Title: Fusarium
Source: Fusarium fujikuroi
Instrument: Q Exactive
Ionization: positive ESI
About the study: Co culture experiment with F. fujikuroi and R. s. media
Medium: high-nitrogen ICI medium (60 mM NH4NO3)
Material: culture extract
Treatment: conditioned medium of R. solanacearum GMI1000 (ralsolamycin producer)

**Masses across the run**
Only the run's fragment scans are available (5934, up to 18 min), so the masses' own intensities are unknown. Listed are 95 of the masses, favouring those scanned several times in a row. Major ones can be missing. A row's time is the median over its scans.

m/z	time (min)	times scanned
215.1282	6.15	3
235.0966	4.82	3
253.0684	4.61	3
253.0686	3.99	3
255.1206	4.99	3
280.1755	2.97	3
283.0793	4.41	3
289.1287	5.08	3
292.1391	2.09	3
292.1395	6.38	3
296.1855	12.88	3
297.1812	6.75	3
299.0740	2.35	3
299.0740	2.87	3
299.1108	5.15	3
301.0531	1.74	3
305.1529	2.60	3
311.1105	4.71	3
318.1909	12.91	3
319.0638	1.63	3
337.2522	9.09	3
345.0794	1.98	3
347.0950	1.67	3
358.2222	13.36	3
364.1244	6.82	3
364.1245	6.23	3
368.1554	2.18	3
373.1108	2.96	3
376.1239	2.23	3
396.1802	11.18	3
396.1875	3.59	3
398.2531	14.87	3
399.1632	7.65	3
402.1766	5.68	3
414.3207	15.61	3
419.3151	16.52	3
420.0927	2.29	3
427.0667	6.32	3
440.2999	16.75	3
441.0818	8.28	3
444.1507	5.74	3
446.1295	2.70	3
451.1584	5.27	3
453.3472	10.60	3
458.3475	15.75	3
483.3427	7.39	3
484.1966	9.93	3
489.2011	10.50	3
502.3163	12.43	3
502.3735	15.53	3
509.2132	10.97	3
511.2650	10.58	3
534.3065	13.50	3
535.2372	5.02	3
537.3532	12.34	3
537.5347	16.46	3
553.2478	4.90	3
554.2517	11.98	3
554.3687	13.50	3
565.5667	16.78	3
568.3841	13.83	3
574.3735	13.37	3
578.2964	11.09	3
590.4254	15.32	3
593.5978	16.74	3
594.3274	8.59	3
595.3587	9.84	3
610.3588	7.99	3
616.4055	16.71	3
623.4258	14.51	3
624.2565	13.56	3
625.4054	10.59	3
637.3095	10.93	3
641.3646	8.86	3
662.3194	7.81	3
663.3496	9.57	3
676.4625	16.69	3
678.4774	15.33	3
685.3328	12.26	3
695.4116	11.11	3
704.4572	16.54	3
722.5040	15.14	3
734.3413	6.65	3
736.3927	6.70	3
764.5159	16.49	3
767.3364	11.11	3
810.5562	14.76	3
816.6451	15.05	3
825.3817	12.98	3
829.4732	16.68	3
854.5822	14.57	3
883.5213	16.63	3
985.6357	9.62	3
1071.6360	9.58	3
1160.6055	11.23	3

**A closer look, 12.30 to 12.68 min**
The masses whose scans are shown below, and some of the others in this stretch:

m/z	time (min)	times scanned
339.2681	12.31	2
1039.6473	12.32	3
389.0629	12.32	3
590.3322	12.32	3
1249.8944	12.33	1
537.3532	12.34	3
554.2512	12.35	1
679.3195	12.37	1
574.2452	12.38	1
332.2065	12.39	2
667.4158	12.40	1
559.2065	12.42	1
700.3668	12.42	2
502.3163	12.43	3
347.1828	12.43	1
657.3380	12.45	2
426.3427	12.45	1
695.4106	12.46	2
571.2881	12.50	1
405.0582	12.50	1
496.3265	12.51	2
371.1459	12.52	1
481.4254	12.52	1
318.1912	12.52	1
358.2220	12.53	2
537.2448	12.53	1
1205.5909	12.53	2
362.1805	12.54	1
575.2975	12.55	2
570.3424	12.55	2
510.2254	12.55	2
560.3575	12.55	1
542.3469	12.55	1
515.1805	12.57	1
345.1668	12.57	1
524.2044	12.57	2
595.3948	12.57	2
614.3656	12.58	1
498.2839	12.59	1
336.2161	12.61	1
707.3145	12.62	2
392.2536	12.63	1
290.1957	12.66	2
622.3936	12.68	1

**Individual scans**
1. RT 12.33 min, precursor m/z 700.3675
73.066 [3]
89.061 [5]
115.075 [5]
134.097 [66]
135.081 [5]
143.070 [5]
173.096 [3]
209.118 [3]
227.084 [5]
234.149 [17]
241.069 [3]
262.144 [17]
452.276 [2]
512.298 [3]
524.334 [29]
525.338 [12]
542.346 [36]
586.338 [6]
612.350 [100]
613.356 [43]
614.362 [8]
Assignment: Ion formula probably C36H55NNaO11+. (p = 0.53).
Annotated peaks:
- 542.346 = C30H49NNaO6+
- 262.144 = C15H20NO3+
- 234.149 = C14H20NO2+
- 135.081 = C9H11O+
- 134.097 = C9H12N+
- 115.075 = C6H11O2+
- 89.061 = C4H9O2+

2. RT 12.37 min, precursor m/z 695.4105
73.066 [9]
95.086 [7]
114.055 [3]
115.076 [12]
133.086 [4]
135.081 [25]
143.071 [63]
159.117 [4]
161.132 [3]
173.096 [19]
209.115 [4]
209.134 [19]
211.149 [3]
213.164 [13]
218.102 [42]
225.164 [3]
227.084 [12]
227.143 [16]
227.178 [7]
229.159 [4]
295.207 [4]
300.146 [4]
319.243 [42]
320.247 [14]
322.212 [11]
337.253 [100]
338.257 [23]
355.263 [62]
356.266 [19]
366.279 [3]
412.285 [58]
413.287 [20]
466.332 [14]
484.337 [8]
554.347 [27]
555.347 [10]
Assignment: Ion C36H59N2O11+, likely [M+NH4]+ of C36H55NO11; structure open. (p = 0.88).
Annotated peaks:
- 466.332 = C30H44NO3+
- 412.285 = C26H38NO3+
- 355.263 = C24H35O2+
- 337.253 = C24H33O+
- 319.243 = C24H31+
- 227.143 = C16H19O+
- 218.102 = C9H16NO5+
- 213.164 = C16H21+
- 209.134 = C16H17+
- 173.096 = C12H13O+
- 159.117 = C12H15+
- 135.081 = C9H11O+
- 115.076 = C6H11O2+
- 95.086 = C7H11+
- 73.066 = C4H9O+

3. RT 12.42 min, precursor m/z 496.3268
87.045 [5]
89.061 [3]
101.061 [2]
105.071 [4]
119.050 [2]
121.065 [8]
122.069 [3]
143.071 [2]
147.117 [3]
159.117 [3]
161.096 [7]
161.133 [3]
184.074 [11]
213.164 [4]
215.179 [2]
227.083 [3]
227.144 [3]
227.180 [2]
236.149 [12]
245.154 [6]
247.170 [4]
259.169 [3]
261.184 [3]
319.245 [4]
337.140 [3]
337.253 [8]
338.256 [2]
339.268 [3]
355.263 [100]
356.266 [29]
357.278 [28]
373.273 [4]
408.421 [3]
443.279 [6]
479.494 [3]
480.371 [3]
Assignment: [M+NH4]+ of C27H42O7; a weak lead is CC(=O)C(=O)OC1CCC2(C)C(C1)CC(O)C1C2CC(O)C2(C)C(C(C)CCC(=O)O)CCC12 or something close to it. (p = 0.51).
Annotated peaks:
- 443.279 = C27H39O5+ loss of 2 H2O + NH3
- 355.263 = C24H35O2+
- 337.253 = C24H33O+
- 247.170 = C16H23O2+
- 245.154 = C16H21O2+
- 236.149 = C10H22NO5+
- 213.164 = C16H21+
- 161.096 = C11H13O+
- 121.065 = C8H9O+
- 105.071 = C8H9+
- 87.045 = C4H7O2+
Structure candidates for C27H42O7 [M+NH4]+, most likely first:
- CC(=O)C(=O)OC1CCC2(C)C(C1)CC(O)C1C2CC(O)C2(C)C(C(C)CCC(=O)O)CCC12 0.36
- COC(=O)CCC(C)C1CCC2C3C(OC=O)CC4CC(O)CCC4(C)C3CC(OC=O)C12C 0.03
- other 0.61

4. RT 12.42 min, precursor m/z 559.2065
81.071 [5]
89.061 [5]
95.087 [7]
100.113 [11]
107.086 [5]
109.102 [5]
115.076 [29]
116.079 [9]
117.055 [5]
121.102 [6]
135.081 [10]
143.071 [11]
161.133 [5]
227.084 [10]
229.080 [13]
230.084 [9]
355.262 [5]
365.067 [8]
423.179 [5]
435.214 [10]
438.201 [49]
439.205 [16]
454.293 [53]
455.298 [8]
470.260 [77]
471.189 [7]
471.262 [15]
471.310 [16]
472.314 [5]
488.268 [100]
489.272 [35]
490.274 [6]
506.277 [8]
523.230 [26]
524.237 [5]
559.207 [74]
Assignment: Fragments with one fitting formula: 135.081 C9H11O+, 121.102 C9H13+, 115.076 C6H11O2+, 109.102 C8H13+, 100.113 C6H14N+. No confident formula. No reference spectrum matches.

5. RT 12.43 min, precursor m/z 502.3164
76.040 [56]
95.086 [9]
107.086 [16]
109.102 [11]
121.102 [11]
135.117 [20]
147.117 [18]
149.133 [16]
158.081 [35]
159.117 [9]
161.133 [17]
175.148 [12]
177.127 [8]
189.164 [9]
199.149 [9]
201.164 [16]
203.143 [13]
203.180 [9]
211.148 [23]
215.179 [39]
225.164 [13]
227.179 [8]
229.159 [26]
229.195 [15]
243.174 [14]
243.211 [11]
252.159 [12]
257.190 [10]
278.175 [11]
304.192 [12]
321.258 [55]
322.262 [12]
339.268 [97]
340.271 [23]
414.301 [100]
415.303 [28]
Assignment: Ion formula probably C29H44NO6+. This ion alone may not settle the call. (p = 0.66).
Annotated peaks:
- 414.301 = C26H40NO3+ loss of C3H4O3
- 339.268 = C24H35O+
- 321.258 = C24H33+
- 304.192 = C18H26NO3+
- 278.175 = C16H24NO3+
- 257.190 = C18H25O+
- 243.211 = C18H27+
- 243.174 = C17H23O+
- 229.159 = C16H21O+
- 227.179 = C17H23+
- 225.164 = C17H21+
- 215.179 = C16H23+
- 211.148 = C16H19+
- 203.180 = C15H23+
- 203.143 = C14H19O+
- 201.164 = C15H21+
- 199.149 = C15H19+
- 189.164 = C14H21+
- 177.127 = C12H17O+
- 175.148 = C13H19+
- 161.133 = C12H17+
- 159.117 = C12H15+
- 158.081 = C7H12NO3+
- 149.133 = C11H17+
- 147.117 = C11H15+
- 135.117 = C10H15+
- 121.102 = C9H13+
- 109.102 = C8H13+
- 107.086 = C8H11+
- 95.086 = C7H11+
- 76.040 = C2H6NO2+

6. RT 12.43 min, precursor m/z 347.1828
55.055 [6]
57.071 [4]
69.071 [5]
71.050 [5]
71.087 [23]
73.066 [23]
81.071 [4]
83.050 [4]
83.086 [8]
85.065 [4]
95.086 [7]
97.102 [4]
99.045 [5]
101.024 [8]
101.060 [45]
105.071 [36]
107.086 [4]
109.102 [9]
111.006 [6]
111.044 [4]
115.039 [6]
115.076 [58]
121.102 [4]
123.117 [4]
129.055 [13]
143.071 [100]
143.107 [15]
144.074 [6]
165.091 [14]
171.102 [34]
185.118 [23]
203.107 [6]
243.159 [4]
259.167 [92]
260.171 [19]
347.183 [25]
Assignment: Ion C18H28NaO5+, likely [M+Na]+ of C18H28O5; structure open. This ion alone may not settle the call. (p = 0.87).
Annotated peaks:
- 347.183 = precursor
- 259.167 = C15H24NaO2+ loss of C3H4O3
- 243.159 = C13H23O4+
- 203.107 = C13H15O2+
- 185.118 = C10H17O3+
- 171.102 = C9H15O3+
- 165.091 = C10H13O2+
- 143.107 = C8H15O2+
- 129.055 = C6H9O3+
- 121.102 = C9H13+
- 115.076 = C6H11O2+
- 115.039 = C5H7O3+
- 111.006 = C3H4NaO3+
- 109.102 = C8H13+
- 105.071 = C8H9+
- 101.060 = C5H9O2+
- 101.024 = C4H5O3+
- 99.045 = C5H7O2+
- 97.102 = C7H13+
- 95.086 = C7H11+
- 85.065 = C5H9O+
- 83.086 = C6H11+
- 83.050 = C5H7O+
- 73.066 = C4H9O+
- 71.087 = C5H11+
- 71.050 = C4H7O+
- 69.071 = C5H9+

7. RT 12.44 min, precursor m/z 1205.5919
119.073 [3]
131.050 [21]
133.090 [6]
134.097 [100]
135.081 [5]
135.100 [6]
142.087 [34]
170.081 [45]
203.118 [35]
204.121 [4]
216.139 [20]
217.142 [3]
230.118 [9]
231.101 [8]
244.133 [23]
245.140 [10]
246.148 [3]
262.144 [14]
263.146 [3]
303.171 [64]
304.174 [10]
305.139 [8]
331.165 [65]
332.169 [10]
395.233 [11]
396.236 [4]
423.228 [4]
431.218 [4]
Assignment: Fragments with one fitting formula: 142.087 C7H12NO2+, 135.081 C9H11O+, 134.097 C9H12N+. No confident formula. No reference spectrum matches.

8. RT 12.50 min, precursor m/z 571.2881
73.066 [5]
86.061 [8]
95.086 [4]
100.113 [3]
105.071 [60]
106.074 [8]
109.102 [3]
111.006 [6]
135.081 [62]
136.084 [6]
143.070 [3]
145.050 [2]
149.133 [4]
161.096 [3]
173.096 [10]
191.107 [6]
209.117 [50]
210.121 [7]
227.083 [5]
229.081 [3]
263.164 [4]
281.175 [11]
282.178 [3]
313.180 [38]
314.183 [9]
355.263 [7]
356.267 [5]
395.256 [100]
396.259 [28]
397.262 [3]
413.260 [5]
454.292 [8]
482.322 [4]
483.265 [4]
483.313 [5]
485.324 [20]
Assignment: Ion formula probably C30H44NaO9+. This ion alone may not settle the call. (p = 0.86).
Annotated peaks:
- 395.256 = C24H36NaO3+
- 313.180 = C20H25O3+
- 281.175 = C16H25O4+
- 209.117 = C12H17O3+
- 191.107 = C12H15O2+
- 173.096 = C12H13O+
- 149.133 = C11H17+
- 135.081 = C9H11O+
- 111.006 = C3H4NaO3+
- 105.071 = C8H9+
- 73.066 = C4H9O+

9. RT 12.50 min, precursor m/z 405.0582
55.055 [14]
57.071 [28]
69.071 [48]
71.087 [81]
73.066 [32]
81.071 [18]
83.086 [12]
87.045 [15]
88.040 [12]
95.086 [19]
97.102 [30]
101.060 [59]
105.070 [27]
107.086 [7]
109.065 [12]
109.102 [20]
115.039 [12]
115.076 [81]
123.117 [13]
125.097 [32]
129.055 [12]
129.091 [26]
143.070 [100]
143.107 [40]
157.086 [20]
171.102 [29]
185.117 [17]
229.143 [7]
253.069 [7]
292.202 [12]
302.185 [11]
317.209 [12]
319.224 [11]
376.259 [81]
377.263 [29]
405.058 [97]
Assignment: Fragments with one fitting formula: 171.102 C9H15O3+, 143.107 C8H15O2+, 129.091 C7H13O2+, 129.055 C6H9O3+, 125.097 C8H13O+, 123.117 C9H15+, 115.076 C6H11O2+, 115.039 C5H7O3+, 109.102 C8H13+, 109.065 C7H9O+, 107.086 C8H11+, 105.070 C8H9+, 101.060 C5H9O2+, 97.102 C7H13+, 95.086 C7H11+, 88.040 C3H6NO2+, 87.045 C4H7O2+, 83.086 C6H11+, 81.071 C6H9+, 73.066 C4H9O+. No confident formula. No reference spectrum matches.

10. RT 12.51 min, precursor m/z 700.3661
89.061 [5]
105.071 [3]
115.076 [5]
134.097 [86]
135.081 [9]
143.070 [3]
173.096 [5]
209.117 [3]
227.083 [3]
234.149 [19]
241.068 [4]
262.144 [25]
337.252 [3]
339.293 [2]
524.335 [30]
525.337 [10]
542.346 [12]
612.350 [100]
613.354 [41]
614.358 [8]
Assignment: Comes out with scan 2, and the two masses fit one molecule, C36H55NO11, as [M+NH4]+ there and [M+Na]+ here. So this ion is probably C36H55NNaO11+.
Annotated peaks:
- 542.346 = C30H49NNaO6+
- 524.335 = C30H47NNaO5+
- 262.144 = C15H20NO3+
- 234.149 = C14H20NO2+
- 173.096 = C12H13O+
- 135.081 = C9H11O+
- 134.097 = C9H12N+
- 115.076 = C6H11O2+
- 89.061 = C4H9O2+

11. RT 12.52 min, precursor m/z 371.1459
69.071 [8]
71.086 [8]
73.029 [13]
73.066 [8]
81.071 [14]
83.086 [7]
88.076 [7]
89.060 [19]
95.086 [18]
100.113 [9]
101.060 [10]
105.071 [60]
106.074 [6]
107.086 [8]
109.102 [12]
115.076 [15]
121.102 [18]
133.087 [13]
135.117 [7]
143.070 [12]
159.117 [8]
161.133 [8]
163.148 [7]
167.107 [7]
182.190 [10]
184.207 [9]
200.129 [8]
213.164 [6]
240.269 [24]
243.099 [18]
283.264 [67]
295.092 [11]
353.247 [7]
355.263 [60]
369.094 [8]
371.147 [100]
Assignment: Fragments with one fitting formula: 163.148 C12H19+, 161.133 C12H17+, 159.117 C12H15+, 135.117 C10H15+, 133.087 C6H13O3+, 121.102 C9H13+, 115.076 C6H11O2+, 109.102 C8H13+, 107.086 C8H11+, 105.071 C8H9+, 101.060 C5H9O2+, 100.113 C6H14N+, 95.086 C7H11+, 89.060 C4H9O2+, 88.076 C4H10NO+, 83.086 C6H11+, 81.071 C6H9+, 73.066 C4H9O+, 71.086 C5H11+. Possible markers: 133.087 (polyethylene glycol unit), 89.060 (polyethylene glycol unit). No confident formula. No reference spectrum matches.

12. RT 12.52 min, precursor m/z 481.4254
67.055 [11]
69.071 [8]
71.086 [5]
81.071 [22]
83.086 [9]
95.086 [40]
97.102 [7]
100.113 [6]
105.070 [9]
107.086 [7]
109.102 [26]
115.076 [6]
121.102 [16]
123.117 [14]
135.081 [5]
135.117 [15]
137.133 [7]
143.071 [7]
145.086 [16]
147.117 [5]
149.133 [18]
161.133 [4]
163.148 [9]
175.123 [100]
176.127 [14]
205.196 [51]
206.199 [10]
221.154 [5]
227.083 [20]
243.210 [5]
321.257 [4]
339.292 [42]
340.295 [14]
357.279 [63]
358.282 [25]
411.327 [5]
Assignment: Fragments with one fitting formula: 163.148 C12H19+, 149.133 C11H17+, 145.086 C7H13O3+, 137.133 C10H17+, 135.117 C10H15+, 123.117 C9H15+, 121.102 C9H13+, 115.076 C6H11O2+, 109.102 C8H13+, 107.086 C8H11+, 105.070 C8H9+, 100.113 C6H14N+, 97.102 C7H13+, 95.086 C7H11+, 83.086 C6H11+, 81.071 C6H9+, 71.086 C5H11+. No confident formula. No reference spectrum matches.

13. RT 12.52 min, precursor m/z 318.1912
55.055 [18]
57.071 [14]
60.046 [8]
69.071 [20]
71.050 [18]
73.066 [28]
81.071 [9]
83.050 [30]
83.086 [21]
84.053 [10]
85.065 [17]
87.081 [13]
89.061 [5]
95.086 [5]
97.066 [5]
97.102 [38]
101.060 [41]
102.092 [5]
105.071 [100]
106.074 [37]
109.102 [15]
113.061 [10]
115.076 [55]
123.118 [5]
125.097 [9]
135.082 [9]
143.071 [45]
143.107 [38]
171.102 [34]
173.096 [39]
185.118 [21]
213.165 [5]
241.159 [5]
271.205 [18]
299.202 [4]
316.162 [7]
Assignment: Ion C15H28NO6+, likely [M+NH4]+ of C15H24O6; structure open. (p = 0.75).
Annotated peaks:
- 185.118 = C10H17O3+
- 173.096 = C12H13O+
- 171.102 = C9H15O3+
- 143.107 = C8H15O2+
- 135.082 = C9H11O+
- 125.097 = C8H13O+
- 123.118 = C9H15+
- 115.076 = C6H11O2+
- 113.061 = C6H9O2+
- 109.102 = C8H13+
- 105.071 = C8H9+
- 101.060 = C5H9O2+
- 97.102 = C7H13+
- 97.066 = C6H9O+
- 95.086 = C7H11+
- 89.061 = C4H9O2+
- 87.081 = C5H11O+
- 85.065 = C5H9O+
- 83.086 = C6H11+
- 83.050 = C5H7O+
- 81.071 = C6H9+
- 73.066 = C4H9O+
- 71.050 = C4H7O+
- 69.071 = C5H9+
- 55.055 = C4H7+

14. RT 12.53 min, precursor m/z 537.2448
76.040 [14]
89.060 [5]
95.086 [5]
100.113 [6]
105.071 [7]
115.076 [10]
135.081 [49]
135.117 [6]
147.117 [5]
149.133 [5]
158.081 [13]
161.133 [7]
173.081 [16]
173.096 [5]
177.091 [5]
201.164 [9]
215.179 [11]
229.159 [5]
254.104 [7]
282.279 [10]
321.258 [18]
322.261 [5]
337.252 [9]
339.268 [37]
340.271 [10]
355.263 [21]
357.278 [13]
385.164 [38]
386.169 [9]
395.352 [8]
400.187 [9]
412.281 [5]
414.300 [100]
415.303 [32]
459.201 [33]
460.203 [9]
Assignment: Neutral losses: C6H6 to 459.201. Fragments with one fitting formula: 161.133 C12H17+, 149.133 C11H17+, 147.117 C11H15+, 135.117 C10H15+, 135.081 C9H11O+, 115.076 C6H11O2+, 105.071 C8H9+, 95.086 C7H11+, 89.060 C4H9O2+. No confident formula. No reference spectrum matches.

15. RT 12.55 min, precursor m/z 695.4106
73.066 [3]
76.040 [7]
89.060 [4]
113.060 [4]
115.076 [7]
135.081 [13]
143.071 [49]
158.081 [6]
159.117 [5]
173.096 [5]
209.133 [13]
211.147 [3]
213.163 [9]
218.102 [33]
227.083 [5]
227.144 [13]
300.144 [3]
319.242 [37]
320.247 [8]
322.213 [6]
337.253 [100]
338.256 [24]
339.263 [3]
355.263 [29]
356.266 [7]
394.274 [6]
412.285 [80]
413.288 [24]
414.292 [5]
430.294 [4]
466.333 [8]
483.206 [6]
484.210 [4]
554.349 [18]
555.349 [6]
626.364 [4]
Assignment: Ion C36H59N2O11+, likely [M+NH4]+ of C36H55NO11; structure open. (p = 0.88). Likely class: Steroids and steroid derivatives.
Annotated peaks:
- 555.349 = C25H51N2O11+
- 554.349 = C33H48NO6+
- 466.333 = C30H44NO3+
- 412.285 = C26H38NO3+
- 394.274 = C26H36NO2+
- 355.263 = C24H35O2+
- 337.253 = C24H33O+
- 319.242 = C24H31+
- 227.144 = C16H19O+
- 218.102 = C9H16NO5+
- 209.133 = C16H17+
- 173.096 = C12H13O+
- 159.117 = C12H15+
- 158.081 = C7H12NO3+
- 135.081 = C9H11O+
- 115.076 = C6H11O2+
- 113.060 = C6H9O2+
- 76.040 = C2H6NO2+

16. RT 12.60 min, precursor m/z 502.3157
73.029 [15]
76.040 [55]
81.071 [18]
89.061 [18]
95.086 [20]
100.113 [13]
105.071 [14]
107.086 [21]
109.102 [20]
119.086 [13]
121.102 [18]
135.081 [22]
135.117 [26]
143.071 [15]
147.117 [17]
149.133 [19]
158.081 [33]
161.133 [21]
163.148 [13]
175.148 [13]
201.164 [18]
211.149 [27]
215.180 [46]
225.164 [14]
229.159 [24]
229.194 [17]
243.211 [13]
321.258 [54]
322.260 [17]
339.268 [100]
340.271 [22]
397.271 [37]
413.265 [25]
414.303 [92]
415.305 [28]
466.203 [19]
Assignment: Ion formula probably C29H44NO6+. This ion alone may not settle the call. (p = 0.61).
Annotated peaks:
- 414.303 = C26H40NO3+ loss of C3H4O3
- 339.268 = C24H35O+
- 321.258 = C24H33+
- 243.211 = C18H27+
- 229.159 = C16H21O+
- 225.164 = C17H21+
- 215.180 = C16H23+
- 211.149 = C16H19+
- 201.164 = C15H21+
- 175.148 = C13H19+
- 163.148 = C12H19+
- 161.133 = C12H17+
- 158.081 = C7H12NO3+
- 149.133 = C11H17+
- 147.117 = C11H15+
- 135.117 = C10H15+
- 135.081 = C9H11O+
- 121.102 = C9H13+
- 119.086 = C9H11+
- 109.102 = C8H13+
- 107.086 = C8H11+
- 105.071 = C8H9+
- 100.113 = C6H14N+
- 95.086 = C7H11+
- 81.071 = C6H9+
- 76.040 = C2H6NO2+
- 73.029 = C3H5O2+

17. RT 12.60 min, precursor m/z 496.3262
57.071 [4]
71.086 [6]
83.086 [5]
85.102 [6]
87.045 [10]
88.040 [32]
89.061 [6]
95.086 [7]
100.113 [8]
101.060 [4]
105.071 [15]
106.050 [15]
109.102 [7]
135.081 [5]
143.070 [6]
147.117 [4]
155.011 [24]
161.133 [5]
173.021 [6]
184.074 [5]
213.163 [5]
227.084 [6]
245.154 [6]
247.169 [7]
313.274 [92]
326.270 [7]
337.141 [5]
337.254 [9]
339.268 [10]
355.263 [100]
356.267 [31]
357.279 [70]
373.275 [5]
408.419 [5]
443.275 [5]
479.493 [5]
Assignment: Likely CC(CCC(=O)O)C1CCC2C3C(O)CC4CC(NC(CO)C(=O)O)CCC4(C)C3CC(O)C12C or a close isomer (C27H45NO7, [M+H]+). (p = 0.76).
Annotated peaks:
- 373.275 = C24H37O3+
- 357.279 = C24H37O2+
- 355.263 = C24H35O2+
- 339.268 = C24H35O+
- 337.254 = C24H33O+
- 326.270 = C19H36NO3+
- 313.274 = C19H37O3+
- 247.169 = C16H23O2+
- 245.154 = C16H21O2+
- 161.133 = C12H17+
- 147.117 = C11H15+
- 135.081 = C9H11O+
- 109.102 = C8H13+
- 106.050 = C3H8NO3+
- 105.071 = C8H9+
- 101.060 = C5H9O2+
- 100.113 = C6H14N+
- 95.086 = C7H11+
- 88.040 = C3H6NO2+
- 87.045 = C4H7O2+
- 85.102 = C6H13+
- 83.086 = C6H11+
- 71.086 = C5H11+
- 57.071 = C4H9+
Structure candidates, most likely first:
- CC(CCC(=O)O)C1CCC2C3C(O)CC4CC(NC(CO)C(=O)O)CCC4(C)C3CC(O)C12C as [M+H]+ 0.20
- CC(=O)C(=O)OC1CCC2(C)C(C1)CC(O)C1C2CC(O)C2(C)C(C(C)CCC(=O)O)CCC12 as [M+NH4]+ 0.08
- other 0.72

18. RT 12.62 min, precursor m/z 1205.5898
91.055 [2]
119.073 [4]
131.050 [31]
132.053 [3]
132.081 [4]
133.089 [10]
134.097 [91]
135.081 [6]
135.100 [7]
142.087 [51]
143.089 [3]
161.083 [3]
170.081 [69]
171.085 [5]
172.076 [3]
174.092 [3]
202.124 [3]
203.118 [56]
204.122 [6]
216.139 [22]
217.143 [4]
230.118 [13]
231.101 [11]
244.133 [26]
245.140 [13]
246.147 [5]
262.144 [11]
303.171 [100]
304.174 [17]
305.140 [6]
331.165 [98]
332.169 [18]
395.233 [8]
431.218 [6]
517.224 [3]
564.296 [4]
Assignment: Fragments with one fitting formula: 142.087 C7H12NO2+, 135.081 C9H11O+, 134.097 C9H12N+. No confident formula. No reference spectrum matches.

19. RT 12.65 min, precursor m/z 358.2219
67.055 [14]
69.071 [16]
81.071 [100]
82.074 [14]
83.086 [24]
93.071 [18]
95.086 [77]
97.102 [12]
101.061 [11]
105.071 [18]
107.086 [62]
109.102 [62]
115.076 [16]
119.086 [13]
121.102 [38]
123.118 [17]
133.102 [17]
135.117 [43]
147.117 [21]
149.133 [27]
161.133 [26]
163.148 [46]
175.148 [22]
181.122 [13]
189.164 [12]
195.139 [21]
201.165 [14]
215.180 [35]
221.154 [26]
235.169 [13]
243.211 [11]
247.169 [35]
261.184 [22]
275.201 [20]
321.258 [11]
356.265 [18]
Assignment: Ion C18H32NO6+, likely [M+NH4]+ of C18H28O6; structure open. (p = 0.76).
Annotated peaks:
- 247.169 = C16H23O2+
- 221.154 = C14H21O2+
- 215.180 = C16H23+
- 201.165 = C15H21+
- 195.139 = C12H19O2+
- 189.164 = C14H21+
- 181.122 = C11H17O2+
- 175.148 = C13H19+
- 163.148 = C12H19+
- 161.133 = C12H17+
- 149.133 = C11H17+
- 147.117 = C11H15+
- 135.117 = C10H15+
- 133.102 = C10H13+
- 123.118 = C9H15+
- 121.102 = C9H13+
- 119.086 = C9H11+
- 115.076 = C6H11O2+
- 109.102 = C8H13+
- 107.086 = C8H11+
- 105.071 = C8H9+
- 101.061 = C5H9O2+
- 97.102 = C7H13+
- 95.086 = C7H11+
- 93.071 = C7H9+
- 83.086 = C6H11+
- 81.071 = C6H9+
- 69.071 = C5H9+
- 67.055 = C5H7+

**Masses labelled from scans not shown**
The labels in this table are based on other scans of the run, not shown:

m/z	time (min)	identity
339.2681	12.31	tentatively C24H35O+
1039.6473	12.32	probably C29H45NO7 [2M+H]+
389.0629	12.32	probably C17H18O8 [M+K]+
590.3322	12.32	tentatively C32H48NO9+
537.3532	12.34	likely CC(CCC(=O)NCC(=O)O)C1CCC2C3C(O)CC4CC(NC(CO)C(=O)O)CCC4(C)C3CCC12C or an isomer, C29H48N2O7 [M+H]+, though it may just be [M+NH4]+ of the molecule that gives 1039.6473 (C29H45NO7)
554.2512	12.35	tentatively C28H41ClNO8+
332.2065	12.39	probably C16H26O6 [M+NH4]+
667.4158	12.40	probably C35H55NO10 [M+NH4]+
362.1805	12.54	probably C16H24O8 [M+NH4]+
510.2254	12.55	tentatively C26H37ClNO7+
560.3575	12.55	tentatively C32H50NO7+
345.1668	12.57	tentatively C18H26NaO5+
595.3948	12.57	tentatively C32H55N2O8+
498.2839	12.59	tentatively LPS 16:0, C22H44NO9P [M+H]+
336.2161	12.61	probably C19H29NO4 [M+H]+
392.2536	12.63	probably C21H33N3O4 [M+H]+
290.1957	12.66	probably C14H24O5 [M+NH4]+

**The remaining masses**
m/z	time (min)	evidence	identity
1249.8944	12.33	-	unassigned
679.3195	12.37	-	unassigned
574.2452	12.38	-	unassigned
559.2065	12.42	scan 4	unassigned
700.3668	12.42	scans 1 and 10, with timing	probably [M+Na]+ of the molecule that gives 695.4106 (C36H55NO11)
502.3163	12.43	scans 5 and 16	tentatively C29H44NO6+
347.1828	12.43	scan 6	probably C18H28O5 [M+Na]+
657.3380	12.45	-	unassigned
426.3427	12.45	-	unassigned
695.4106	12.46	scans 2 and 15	probably C36H55NO11 [M+NH4]+
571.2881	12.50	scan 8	tentatively C30H44NaO9+
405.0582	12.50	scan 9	unassigned
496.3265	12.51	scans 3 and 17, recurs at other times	likely CC(CCC(=O)O)C1CCC2C3C(O)CC4CC(NC(CO)C(=O)O)CCC4(C)C3CC(O)C12C or an isomer, C27H45NO7 [M+H]+ (perhaps background, or a peak's tail)
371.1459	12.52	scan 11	unassigned
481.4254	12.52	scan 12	unassigned
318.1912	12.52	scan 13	probably C15H24O6 [M+NH4]+
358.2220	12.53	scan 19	probably C18H28O6 [M+NH4]+
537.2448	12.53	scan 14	unassigned
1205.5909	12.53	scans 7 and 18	unassigned
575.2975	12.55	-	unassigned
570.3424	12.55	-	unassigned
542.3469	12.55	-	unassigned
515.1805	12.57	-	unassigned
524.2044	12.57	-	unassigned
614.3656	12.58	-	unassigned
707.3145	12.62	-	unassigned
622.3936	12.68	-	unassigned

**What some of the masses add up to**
- At 12.46 min, 2 masses probably come from one molecule, C36H55NO11: 695.4106 [M+NH4]+ and 700.3668 [M+Na]+.